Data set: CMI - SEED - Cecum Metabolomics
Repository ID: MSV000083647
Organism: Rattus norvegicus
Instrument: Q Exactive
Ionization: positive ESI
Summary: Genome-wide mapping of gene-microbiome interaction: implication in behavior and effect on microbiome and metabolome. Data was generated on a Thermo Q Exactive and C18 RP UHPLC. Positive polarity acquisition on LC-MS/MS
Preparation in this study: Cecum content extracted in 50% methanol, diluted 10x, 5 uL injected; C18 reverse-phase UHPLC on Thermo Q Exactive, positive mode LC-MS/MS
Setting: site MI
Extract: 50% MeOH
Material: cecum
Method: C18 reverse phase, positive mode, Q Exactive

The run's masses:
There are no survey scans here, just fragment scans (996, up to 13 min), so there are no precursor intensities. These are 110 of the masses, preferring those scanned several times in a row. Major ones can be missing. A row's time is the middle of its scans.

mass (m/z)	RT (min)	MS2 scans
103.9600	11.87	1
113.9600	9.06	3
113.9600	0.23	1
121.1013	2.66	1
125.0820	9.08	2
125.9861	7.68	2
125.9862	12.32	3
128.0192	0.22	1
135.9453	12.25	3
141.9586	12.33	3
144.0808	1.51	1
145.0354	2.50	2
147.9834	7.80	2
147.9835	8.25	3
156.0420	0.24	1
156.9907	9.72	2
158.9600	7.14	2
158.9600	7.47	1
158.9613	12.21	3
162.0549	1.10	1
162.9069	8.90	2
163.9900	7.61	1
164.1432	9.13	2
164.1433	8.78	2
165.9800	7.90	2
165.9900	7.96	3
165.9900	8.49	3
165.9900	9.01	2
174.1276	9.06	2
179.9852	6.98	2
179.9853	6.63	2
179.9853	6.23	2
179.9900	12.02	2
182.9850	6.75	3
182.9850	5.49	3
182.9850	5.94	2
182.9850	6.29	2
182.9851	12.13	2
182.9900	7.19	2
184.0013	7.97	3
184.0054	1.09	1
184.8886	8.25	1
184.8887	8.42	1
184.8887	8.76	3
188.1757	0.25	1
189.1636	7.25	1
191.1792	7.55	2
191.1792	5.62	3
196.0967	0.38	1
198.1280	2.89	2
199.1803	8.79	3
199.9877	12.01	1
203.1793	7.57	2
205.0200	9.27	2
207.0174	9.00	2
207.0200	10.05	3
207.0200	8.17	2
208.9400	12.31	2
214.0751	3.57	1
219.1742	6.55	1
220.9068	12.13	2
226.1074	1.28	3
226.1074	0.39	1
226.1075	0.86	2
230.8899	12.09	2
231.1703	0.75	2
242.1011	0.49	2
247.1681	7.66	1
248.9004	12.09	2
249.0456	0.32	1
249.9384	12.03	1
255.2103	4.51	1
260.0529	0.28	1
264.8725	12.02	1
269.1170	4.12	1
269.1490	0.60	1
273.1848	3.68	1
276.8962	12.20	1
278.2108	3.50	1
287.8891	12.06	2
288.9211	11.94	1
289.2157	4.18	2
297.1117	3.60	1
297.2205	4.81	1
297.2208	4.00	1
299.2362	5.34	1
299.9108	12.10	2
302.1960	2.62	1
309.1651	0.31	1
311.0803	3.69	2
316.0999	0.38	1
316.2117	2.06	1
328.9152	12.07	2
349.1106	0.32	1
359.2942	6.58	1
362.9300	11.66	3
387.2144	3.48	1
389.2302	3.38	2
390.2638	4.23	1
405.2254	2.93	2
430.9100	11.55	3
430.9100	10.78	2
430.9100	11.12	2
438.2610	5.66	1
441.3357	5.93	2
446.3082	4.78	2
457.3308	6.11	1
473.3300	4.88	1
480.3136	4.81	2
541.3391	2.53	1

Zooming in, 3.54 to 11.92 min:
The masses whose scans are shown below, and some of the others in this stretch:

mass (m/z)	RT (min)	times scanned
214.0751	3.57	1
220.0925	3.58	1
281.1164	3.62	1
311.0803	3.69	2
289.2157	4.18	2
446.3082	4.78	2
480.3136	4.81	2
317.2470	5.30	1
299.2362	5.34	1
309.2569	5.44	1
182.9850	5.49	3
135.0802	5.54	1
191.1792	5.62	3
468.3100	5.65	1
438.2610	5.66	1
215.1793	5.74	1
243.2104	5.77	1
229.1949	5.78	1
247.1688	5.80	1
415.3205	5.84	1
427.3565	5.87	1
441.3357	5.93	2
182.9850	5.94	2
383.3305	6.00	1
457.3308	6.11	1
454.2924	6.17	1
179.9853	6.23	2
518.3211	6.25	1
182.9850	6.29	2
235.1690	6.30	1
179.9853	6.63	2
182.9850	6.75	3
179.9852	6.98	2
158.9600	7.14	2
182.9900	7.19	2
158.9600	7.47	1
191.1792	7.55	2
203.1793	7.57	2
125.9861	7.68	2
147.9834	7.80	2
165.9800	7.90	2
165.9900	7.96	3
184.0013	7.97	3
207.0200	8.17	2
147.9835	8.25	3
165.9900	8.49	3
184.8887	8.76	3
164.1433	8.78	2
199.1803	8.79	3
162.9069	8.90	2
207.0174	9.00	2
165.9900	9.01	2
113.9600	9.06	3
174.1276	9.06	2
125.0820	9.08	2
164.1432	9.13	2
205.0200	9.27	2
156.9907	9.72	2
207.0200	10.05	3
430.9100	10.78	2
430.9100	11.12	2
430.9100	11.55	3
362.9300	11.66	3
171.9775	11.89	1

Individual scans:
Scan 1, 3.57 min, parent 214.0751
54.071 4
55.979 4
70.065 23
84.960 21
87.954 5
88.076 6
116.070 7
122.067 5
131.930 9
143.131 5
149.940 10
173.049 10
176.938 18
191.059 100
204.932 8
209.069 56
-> Low-mass fragments fit 88.076 C4H10NO+, 70.065 C4H8N+. Possible markers: 70.065 (proline immonium).

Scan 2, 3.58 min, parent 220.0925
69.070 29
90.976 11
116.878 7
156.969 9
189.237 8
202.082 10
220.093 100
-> Neutral losses: H2O to 202.082.

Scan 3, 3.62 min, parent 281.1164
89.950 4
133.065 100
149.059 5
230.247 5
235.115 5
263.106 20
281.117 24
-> Ion formula C18H17O3+; adduct and structure open. Likely class: Furanoid lignans.
Peak formulas, by exact mass: 133.065 C9H9O+ (C9H8O2 lost) | 149.059 C9H9O2+ (C9H8O lost) | 263.106 C18H15O2+ (H2O lost) | 281.117 precursor

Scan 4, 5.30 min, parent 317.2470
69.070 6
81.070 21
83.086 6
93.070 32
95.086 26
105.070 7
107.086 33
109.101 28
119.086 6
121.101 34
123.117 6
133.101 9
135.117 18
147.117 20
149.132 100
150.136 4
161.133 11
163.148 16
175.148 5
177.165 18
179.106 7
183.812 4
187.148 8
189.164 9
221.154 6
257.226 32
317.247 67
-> Ion formula C21H33O2+; adduct and structure open.
Peak formulas, by exact mass: 69.070 C5H9+ | 81.070 C6H9+ | 83.086 C6H11+ | 93.070 C7H9+ | 95.086 C7H11+ | 105.070 C8H9+ | 107.086 C8H11+ | 109.101 C8H13+ | 119.086 C9H11+ (C12H22O2 lost) | 121.101 C9H13+ (C12H20O2 lost) | 123.117 C9H15+ (C12H18O2 lost) | 133.101 C10H13+ (C11H20O2 lost) | 135.117 C10H15+ (C11H18O2 lost) | 147.117 C11H15+ (C10H18O2 lost) | 149.132 C11H17+ (C10H16O2 lost) | 161.133 C12H17+ (C9H16O2 lost) | 163.148 C12H19+ (C9H14O2 lost) | 175.148 C13H19+ (C8H14O2 lost) | 177.165 C13H21+ (C8H12O2 lost) | 179.106 C11H15O2+ (C10H18 lost) | 187.148 C14H19+ (C7H14O2 lost) | 189.164 C14H21+ (C7H12O2 lost) | 221.154 C14H21O2+ (C7H12 lost) | 257.226 C19H29+ (C2H4O2 lost) | 317.247 precursor

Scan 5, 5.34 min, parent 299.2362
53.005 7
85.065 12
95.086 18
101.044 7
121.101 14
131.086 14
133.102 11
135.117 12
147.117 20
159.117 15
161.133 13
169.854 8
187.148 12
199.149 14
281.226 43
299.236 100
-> Ion formula C21H31O+; adduct and structure open.
Peak formulas, by exact mass: 85.065 C5H9O+ | 95.086 C7H11+ | 121.101 C9H13+ (C12H18O lost) | 131.086 C10H11+ (C11H20O lost) | 133.102 C10H13+ (C11H18O lost) | 135.117 C10H15+ (C11H16O lost) | 147.117 C11H15+ (C10H16O lost) | 159.117 C12H15+ (C9H16O lost) | 161.133 C12H17+ (C9H14O lost) | 187.148 C14H19+ (C7H12O lost) | 199.149 C15H19+ (C6H12O lost) | 281.226 C21H29+ (H2O lost) | 299.236 precursor

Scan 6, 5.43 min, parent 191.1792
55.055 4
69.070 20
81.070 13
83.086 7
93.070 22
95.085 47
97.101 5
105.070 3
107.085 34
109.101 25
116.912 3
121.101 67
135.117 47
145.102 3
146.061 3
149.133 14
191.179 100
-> Ion formula C14H23+; adduct and structure open.
Peak formulas, by exact mass: 55.055 C4H7+ (C10H16 lost) | 69.070 C5H9+ (C9H14 lost) | 81.070 C6H9+ (C8H14 lost) | 83.086 C6H11+ (C8H12 lost) | 93.070 C7H9+ (C7H14 lost) | 95.085 C7H11+ (C7H12 lost) | 97.101 C7H13+ (C7H10 lost) | 105.070 C8H9+ (C6H14 lost) | 107.085 C8H11+ (C6H12 lost) | 109.101 C8H13+ (C6H10 lost) | 121.101 C9H13+ (C5H10 lost) | 135.117 C10H15+ (C4H8 lost) | 149.133 C11H17+ (C3H6 lost) | 191.179 precursor

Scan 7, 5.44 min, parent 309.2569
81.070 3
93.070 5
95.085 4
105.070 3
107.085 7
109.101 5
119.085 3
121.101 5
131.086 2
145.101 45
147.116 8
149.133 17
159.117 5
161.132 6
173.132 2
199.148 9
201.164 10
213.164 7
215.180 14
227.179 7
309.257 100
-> Ion formula C23H33+; adduct and structure open. May be an in-source fragment.
Peak formulas, by exact mass: 81.070 C6H9+ | 93.070 C7H9+ | 95.085 C7H11+ | 105.070 C8H9+ | 107.085 C8H11+ | 109.101 C8H13+ | 119.085 C9H11+ (C14H22 lost) | 121.101 C9H13+ (C14H20 lost) | 131.086 C10H11+ (C13H22 lost) | 145.101 C11H13+ (C12H20 lost) | 147.116 C11H15+ (C12H18 lost) | 149.133 C11H17+ (C12H16 lost) | 159.117 C12H15+ (C11H18 lost) | 161.132 C12H17+ (C11H16 lost) | 173.132 C13H17+ (C10H16 lost) | 199.148 C15H19+ (C8H14 lost) | 201.164 C15H21+ (C8H12 lost) | 213.164 C16H21+ (C7H12 lost) | 215.180 C16H23+ (C7H10 lost) | 227.179 C17H23+ (C6H10 lost) | 309.257 precursor

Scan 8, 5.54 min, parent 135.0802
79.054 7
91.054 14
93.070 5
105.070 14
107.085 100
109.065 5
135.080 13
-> Ion formula C9H11O+; adduct and structure open. Likely class: Benzene and substituted derivatives.
Peak formulas, by exact mass: 79.054 C6H7+ (C3H4O lost) | 91.054 C7H7+ (C2H4O lost) | 93.070 C7H9+ (C2H2O lost) | 105.070 C8H9+ (CH2O lost) | 107.085 C8H11+ (CO lost) | 109.065 C7H9O+ (C2H2 lost) | 135.080 precursor

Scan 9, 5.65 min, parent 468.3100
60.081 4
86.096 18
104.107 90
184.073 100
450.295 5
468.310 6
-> Level 3: LPC 14:0 | C22H46NO7P | [M+H]+. The spectrum gives chain length, not branching or attachment site.
Peak formulas, by exact mass: 60.081 C3H10N+ | 86.096 C5H12N+ | 104.107 C5H14NO+ | 184.073 C5H15NO4P+ | 468.310 precursor

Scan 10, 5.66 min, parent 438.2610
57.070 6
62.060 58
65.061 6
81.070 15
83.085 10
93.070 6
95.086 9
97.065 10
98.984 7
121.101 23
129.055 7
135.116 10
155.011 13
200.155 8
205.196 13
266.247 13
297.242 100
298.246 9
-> LPE 15:1, C20H40NO7P, [M+H]+; lysophosphatidylethanolamine by its class-specific fragments.
Peak formulas, by exact mass: 57.070 C4H9+ | 62.060 C2H8NO+ | 81.070 C6H9+ | 83.085 C6H11+ | 93.070 C7H9+ | 95.086 C7H11+ | 97.065 C6H9O+ | 98.984 H4O4P+ | 121.101 C9H13+ | 129.055 C6H9O3+ | 135.116 C10H15+ | 155.011 C3H8O5P+ | 205.196 C15H25+ | 266.247 C17H32NO+ (C3H9O6P lost) | 297.242 C18H33O3+ (C2H8NO4P lost)

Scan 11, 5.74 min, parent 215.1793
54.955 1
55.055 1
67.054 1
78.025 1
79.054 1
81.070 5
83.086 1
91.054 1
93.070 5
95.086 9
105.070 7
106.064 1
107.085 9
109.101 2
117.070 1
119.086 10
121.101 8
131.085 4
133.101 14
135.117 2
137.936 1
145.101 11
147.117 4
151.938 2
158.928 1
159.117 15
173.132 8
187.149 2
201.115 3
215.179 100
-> Ion formula C16H23+; adduct and structure open.
Peak formulas, by exact mass: 55.055 C4H7+ (C12H16 lost) | 67.054 C5H7+ (C11H16 lost) | 79.054 C6H7+ (C10H16 lost) | 81.070 C6H9+ (C10H14 lost) | 83.086 C6H11+ (C10H12 lost) | 91.054 C7H7+ (C9H16 lost) | 93.070 C7H9+ (C9H14 lost) | 95.086 C7H11+ (C9H12 lost) | 105.070 C8H9+ (C8H14 lost) | 107.085 C8H11+ (C8H12 lost) | 109.101 C8H13+ (C8H10 lost) | 117.070 C9H9+ (C7H14 lost) | 119.086 C9H11+ (C7H12 lost) | 121.101 C9H13+ (C7H10 lost) | 131.085 C10H11+ (C6H12 lost) | 133.101 C10H13+ (C6H10 lost) | 135.117 C10H15+ (C6H8 lost) | 145.101 C11H13+ (C5H10 lost) | 147.117 C11H15+ (C5H8 lost) | 159.117 C12H15+ (C4H8 lost) | 173.132 C13H17+ (C3H6 lost) | 187.149 C14H19+ (C2H4 lost) | 215.179 precursor

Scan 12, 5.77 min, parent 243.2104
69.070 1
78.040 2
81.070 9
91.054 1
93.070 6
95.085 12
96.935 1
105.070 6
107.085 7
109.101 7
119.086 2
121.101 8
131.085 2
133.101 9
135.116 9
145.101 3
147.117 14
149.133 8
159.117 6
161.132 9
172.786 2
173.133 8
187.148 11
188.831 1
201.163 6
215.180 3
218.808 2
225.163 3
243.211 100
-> Ion formula C18H27+; adduct and structure open.
Peak formulas, by exact mass: 69.070 C5H9+ (C13H18 lost) | 81.070 C6H9+ (C12H18 lost) | 91.054 C7H7+ (C11H20 lost) | 93.070 C7H9+ (C11H18 lost) | 95.085 C7H11+ (C11H16 lost) | 105.070 C8H9+ (C10H18 lost) | 107.085 C8H11+ (C10H16 lost) | 109.101 C8H13+ (C10H14 lost) | 119.086 C9H11+ (C9H16 lost) | 121.101 C9H13+ (C9H14 lost) | 131.085 C10H11+ (C8H16 lost) | 133.101 C10H13+ (C8H14 lost) | 135.116 C10H15+ (C8H12 lost) | 145.101 C11H13+ (C7H14 lost) | 147.117 C11H15+ (C7H12 lost) | 149.133 C11H17+ (C7H10 lost) | 159.117 C12H15+ (C6H12 lost) | 161.132 C12H17+ (C6H10 lost) | 173.133 C13H17+ (C5H10 lost) | 187.148 C14H19+ (C4H8 lost) | 201.163 C15H21+ (C3H6 lost) | 243.211 precursor

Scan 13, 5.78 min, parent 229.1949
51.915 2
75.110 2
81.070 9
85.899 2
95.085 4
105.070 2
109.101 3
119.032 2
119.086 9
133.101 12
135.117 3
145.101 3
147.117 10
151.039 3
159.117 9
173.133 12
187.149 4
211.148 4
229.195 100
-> Ion formula C17H25+; adduct and structure open.
Peak formulas, by exact mass: 81.070 C6H9+ (C11H16 lost) | 95.085 C7H11+ (C10H14 lost) | 105.070 C8H9+ (C9H16 lost) | 109.101 C8H13+ (C9H12 lost) | 119.086 C9H11+ (C8H14 lost) | 133.101 C10H13+ (C7H12 lost) | 135.117 C10H15+ (C7H10 lost) | 145.101 C11H13+ (C6H12 lost) | 147.117 C11H15+ (C6H10 lost) | 159.117 C12H15+ (C5H10 lost) | 173.133 C13H17+ (C4H8 lost) | 187.149 C14H19+ (C3H6 lost) | 229.195 precursor
Ranked candidates: CC1(CO)CCCC2(C)C3=C(C=CCC3)CCC12 as [M+H-H2O]+: 6% | CC12CCCC(O)(C1)C1CC3(CCCC3)C1C(O)C2 as [M+H-2H2O]+: 4% | Acetylcedrene, CC(=O)C1=C(C)C2CC3(C1)C(C)CCC3C2(C)C as [M+H-H2O]+: 4% | something else: 86%

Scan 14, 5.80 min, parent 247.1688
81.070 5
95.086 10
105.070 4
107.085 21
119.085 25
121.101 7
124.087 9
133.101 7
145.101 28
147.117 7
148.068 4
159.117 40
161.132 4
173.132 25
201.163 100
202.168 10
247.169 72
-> Ion formula C16H23O2+; adduct and structure open.
Peak formulas, by exact mass: 81.070 C6H9+ (C10H14O2 lost) | 95.086 C7H11+ (C9H12O2 lost) | 105.070 C8H9+ (C8H14O2 lost) | 107.085 C8H11+ (C8H12O2 lost) | 119.085 C9H11+ (C7H12O2 lost) | 121.101 C9H13+ (C7H10O2 lost) | 133.101 C10H13+ (C6H10O2 lost) | 145.101 C11H13+ (C5H10O2 lost) | 147.117 C11H15+ (C5H8O2 lost) | 159.117 C12H15+ (C4H8O2 lost) | 161.132 C12H17+ (C4H6O2 lost) | 173.132 C13H17+ (C3H6O2 lost) | 201.163 C15H21+ (CH2O2 lost) | 247.169 precursor

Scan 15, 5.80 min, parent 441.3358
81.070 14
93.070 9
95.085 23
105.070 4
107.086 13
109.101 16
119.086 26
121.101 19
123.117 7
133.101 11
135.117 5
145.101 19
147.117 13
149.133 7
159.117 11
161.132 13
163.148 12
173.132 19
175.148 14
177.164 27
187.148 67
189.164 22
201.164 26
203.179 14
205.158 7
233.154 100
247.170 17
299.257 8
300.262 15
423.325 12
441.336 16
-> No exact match. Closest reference: 3-Hydroxy-11-ursen-28,13-olide, CC1CCC23CCC4(C)C5(C)CCC6C(C)(C)C(O)CCC6(C)C5C=CC4(OC2=O)C3C1C ([M+H]+ 455.3520), shifted by -14.0157 (-CH2). So [M+H]+ of C29H44O3. The link is tentative.
Peak formulas, by exact mass: 81.070 C6H9+ | 93.070 C7H9+ | 95.085 C7H11+ | 105.070 C8H9+ | 107.086 C8H11+ | 109.101 C8H13+ | 119.086 C9H11+ | 121.101 C9H13+ | 123.117 C9H15+ | 133.101 C10H13+ | 135.117 C10H15+ | 145.101 C11H13+ | 147.117 C11H15+ | 149.133 C11H17+ | 159.117 C12H15+ | 161.132 C12H17+ | 163.148 C12H19+ | 173.132 C13H17+ | 175.148 C13H19+ | 177.164 C13H21+ | 187.148 C14H19+ | 189.164 C14H21+ | 201.164 C15H21+ | 203.179 C15H23+ | 233.154 C15H21O2+ | 247.170 C16H23O2+ (C13H22O lost) | 423.325 C29H43O2+ (H2O lost) | 441.336 precursor

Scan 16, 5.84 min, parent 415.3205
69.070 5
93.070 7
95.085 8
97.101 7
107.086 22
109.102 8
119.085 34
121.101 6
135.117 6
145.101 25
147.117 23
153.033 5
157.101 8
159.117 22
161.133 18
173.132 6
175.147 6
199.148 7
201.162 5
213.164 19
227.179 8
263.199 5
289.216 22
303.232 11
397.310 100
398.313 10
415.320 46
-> Ion formula C27H43O3+; adduct and structure open. Likely class: Steroids and steroid derivatives.
Peak formulas, by exact mass: 69.070 C5H9+ | 93.070 C7H9+ | 95.085 C7H11+ | 97.101 C7H13+ | 107.086 C8H11+ | 109.102 C8H13+ | 119.085 C9H11+ | 121.101 C9H13+ | 135.117 C10H15+ | 145.101 C11H13+ | 147.117 C11H15+ | 157.101 C12H13+ | 159.117 C12H15+ | 161.133 C12H17+ | 173.132 C13H17+ | 175.147 C13H19+ | 199.148 C15H19+ | 213.164 C16H21+ | 227.179 C17H23+ (C10H20O3 lost) | 289.216 C19H29O2+ (C8H14O lost) | 303.232 C20H31O2+ (C7H12O lost) | 397.310 C27H41O2+ (H2O lost) | 415.320 precursor

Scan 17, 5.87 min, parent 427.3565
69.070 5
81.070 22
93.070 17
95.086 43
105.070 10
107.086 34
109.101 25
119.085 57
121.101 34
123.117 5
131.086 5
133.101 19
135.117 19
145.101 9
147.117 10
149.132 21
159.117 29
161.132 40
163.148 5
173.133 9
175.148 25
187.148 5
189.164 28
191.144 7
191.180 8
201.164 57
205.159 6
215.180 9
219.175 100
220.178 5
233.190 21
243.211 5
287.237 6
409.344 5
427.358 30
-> Ion formula C29H47O2+; adduct and structure open.
Peak formulas, by exact mass: 69.070 C5H9+ | 81.070 C6H9+ | 93.070 C7H9+ | 95.086 C7H11+ | 105.070 C8H9+ | 107.086 C8H11+ | 109.101 C8H13+ | 119.085 C9H11+ | 121.101 C9H13+ | 123.117 C9H15+ | 131.086 C10H11+ | 133.101 C10H13+ | 135.117 C10H15+ | 145.101 C11H13+ | 147.117 C11H15+ | 149.132 C11H17+ | 159.117 C12H15+ | 161.132 C12H17+ | 163.148 C12H19+ | 173.133 C13H17+ | 175.148 C13H19+ | 187.148 C14H19+ | 189.164 C14H21+ | 191.144 C13H19O+ | 191.180 C14H23+ | 201.164 C15H21+ | 205.159 C14H21O+ | 215.180 C16H23+ | 219.175 C15H23O+ | 233.190 C16H25O+ (C13H22O lost) | 243.211 C18H27+ (C11H20O2 lost) | 287.237 C20H31O+ (C9H16O lost) | 427.358 precursor

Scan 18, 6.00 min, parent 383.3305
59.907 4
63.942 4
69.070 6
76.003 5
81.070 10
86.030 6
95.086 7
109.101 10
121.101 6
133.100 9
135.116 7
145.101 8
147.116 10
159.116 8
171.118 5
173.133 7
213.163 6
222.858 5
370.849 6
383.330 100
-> Ion formula C27H43O+; adduct and structure open.
Peak formulas, by exact mass: 69.070 C5H9+ | 81.070 C6H9+ | 95.086 C7H11+ | 109.101 C8H13+ | 121.101 C9H13+ | 133.100 C10H13+ | 135.116 C10H15+ | 145.101 C11H13+ | 147.116 C11H15+ | 159.116 C12H15+ | 173.133 C13H17+ | 213.163 C16H21+ (C11H22O lost) | 383.330 precursor
Ranked candidates: alfacalcidol, C=C1C(=CC=C2CCCC3(C)C2CCC3C(C)CCCC(C)C)CC(O)CC1O as [M+H-H2O]+: 13% | 24,25-didehydrovitamin D3, C=C1CCC(O)CC1=CC=C1CCCC2(C)C1CCC2C(C)CCC=C(C)C as [M+H]+: 10% | 24-Dehydroprevitamin D3, CC(C)=CCCC(C)C1CCC2C(C=CC3=C(C)CCC(O)C3)=CCCC21C as [M+H]+: 9% | 20,22-dihydroxycholesterol, CC(C)CCC(O)C(C)(O)C1CCC2C3CC=C4CC(O)CCC4(C)C3CCC21C as [M+H-2H2O]+: 7% | zymosterone, CC(C)=CCCC(C)C1CCC2C3=C(CCC21C)C1(C)CCC(=O)CC1CC3 as [M+H]+: 7% | something else: 54%

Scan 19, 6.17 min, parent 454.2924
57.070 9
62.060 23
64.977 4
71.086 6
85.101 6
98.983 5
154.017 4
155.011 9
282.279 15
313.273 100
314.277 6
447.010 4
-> Lipid: LPE 16:0 (C21H44NO7P, [M+H]+). The spectrum gives chain length, not branching or attachment site.
Peak formulas, by exact mass: 57.070 C4H9+ | 62.060 C2H8NO+ | 71.086 C5H11+ | 85.101 C6H13+ | 98.983 H4O4P+ | 155.011 C3H8O5P+ | 282.279 C18H36NO+ (C3H9O6P lost) | 313.273 C19H37O3+ (C2H8NO4P lost)

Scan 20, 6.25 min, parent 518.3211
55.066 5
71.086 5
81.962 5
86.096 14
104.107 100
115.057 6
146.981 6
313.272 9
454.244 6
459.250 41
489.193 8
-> LPC 16:0, C24H50NO7P, [M+Na]+ (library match). The spectrum gives chain length, not branching or attachment site.
Peak formulas, by exact mass: 86.096 C5H12N+ | 104.107 C5H14NO+ | 146.981 C2H5NaO4P+ | 459.250 C21H41NaO7P+ (C3H9N lost)

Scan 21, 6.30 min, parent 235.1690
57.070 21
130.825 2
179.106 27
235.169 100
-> Ion C15H23O2+, likely [M+H]+ of C15H22O2; structure open.
Peak formulas, by exact mass: 57.070 C4H9+ (C11H14O2 lost) | 179.106 C11H15O2+ (C4H8 lost) | 235.169 precursor
Ranked candidates for C15H22O2 [M+H]+: 3,5-Ditert-butyl-4-hydroxybenzaldehyde, CC(C)(C)c1cc(C=O)cc(C(C)(C)C)c1O: 22% | 1-(4-butoxyphenyl)pentan-1-one, CCCCOc1ccc(C(=O)CCCC)cc1: 12% | 3,5-Di-tert-butylsalicylaldehyde, CC(C)(C)c1cc(C=O)c(O)c(C(C)(C)C)c1: 12% | something else: 54%

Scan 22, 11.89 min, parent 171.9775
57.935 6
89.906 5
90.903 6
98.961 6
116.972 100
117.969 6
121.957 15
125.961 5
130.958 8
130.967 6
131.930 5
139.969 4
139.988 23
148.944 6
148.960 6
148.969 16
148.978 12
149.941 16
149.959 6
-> Reads as inorganic or metal-containing ion.

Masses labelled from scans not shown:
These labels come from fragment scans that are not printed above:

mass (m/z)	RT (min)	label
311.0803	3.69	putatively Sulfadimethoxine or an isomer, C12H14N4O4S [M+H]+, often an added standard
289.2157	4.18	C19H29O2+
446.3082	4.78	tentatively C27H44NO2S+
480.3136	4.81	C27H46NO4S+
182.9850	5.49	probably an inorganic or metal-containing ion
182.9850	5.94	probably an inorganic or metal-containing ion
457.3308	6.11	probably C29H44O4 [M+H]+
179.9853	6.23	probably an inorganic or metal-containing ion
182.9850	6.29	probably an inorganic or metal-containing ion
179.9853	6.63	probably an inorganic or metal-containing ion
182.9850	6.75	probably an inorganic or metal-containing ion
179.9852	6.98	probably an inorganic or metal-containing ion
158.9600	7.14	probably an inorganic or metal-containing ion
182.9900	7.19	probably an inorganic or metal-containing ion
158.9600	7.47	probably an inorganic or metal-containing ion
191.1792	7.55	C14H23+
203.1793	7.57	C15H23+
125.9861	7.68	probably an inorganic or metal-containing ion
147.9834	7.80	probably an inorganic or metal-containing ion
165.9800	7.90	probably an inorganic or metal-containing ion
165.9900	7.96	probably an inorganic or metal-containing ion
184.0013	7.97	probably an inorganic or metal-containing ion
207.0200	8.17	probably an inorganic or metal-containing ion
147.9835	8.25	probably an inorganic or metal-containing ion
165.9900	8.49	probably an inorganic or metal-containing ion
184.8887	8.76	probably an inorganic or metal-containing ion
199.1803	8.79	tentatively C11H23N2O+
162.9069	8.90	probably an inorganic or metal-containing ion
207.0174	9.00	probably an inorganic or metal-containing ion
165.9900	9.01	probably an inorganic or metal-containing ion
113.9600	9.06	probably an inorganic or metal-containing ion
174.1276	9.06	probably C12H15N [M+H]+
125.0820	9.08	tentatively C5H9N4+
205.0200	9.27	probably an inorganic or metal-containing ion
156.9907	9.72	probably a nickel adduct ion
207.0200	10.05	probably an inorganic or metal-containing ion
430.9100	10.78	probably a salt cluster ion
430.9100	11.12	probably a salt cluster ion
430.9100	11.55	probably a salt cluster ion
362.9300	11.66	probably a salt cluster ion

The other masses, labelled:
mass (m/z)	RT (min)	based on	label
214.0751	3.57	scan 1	unlabelled
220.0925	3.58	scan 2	unlabelled
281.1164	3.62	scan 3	C18H17O3+
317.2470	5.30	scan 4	C21H33O2+
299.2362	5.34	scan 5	C21H31O+
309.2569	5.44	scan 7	probably C23H33+
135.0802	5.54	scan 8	C9H11O+
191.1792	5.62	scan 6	C14H23+
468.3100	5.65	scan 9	LPC 14:0, C22H46NO7P [M+H]+
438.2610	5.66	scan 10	LPE 15:1, C20H40NO7P [M+H]+
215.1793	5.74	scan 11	C16H23+
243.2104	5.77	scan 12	C18H27+
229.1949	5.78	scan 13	C17H25+
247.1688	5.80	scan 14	C16H23O2+
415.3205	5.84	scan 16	C27H43O3+
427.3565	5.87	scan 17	C29H47O2+
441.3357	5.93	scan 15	probably C29H44O3 [M+H]+
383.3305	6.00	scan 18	C27H43O+
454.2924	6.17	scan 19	LPE 16:0, C21H44NO7P [M+H]+
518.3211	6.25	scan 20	putatively LPC 16:0, C24H50NO7P [M+Na]+
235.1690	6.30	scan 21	probably C15H22O2 [M+H]+
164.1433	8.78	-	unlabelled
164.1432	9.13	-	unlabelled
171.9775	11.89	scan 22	probably an inorganic or metal-containing ion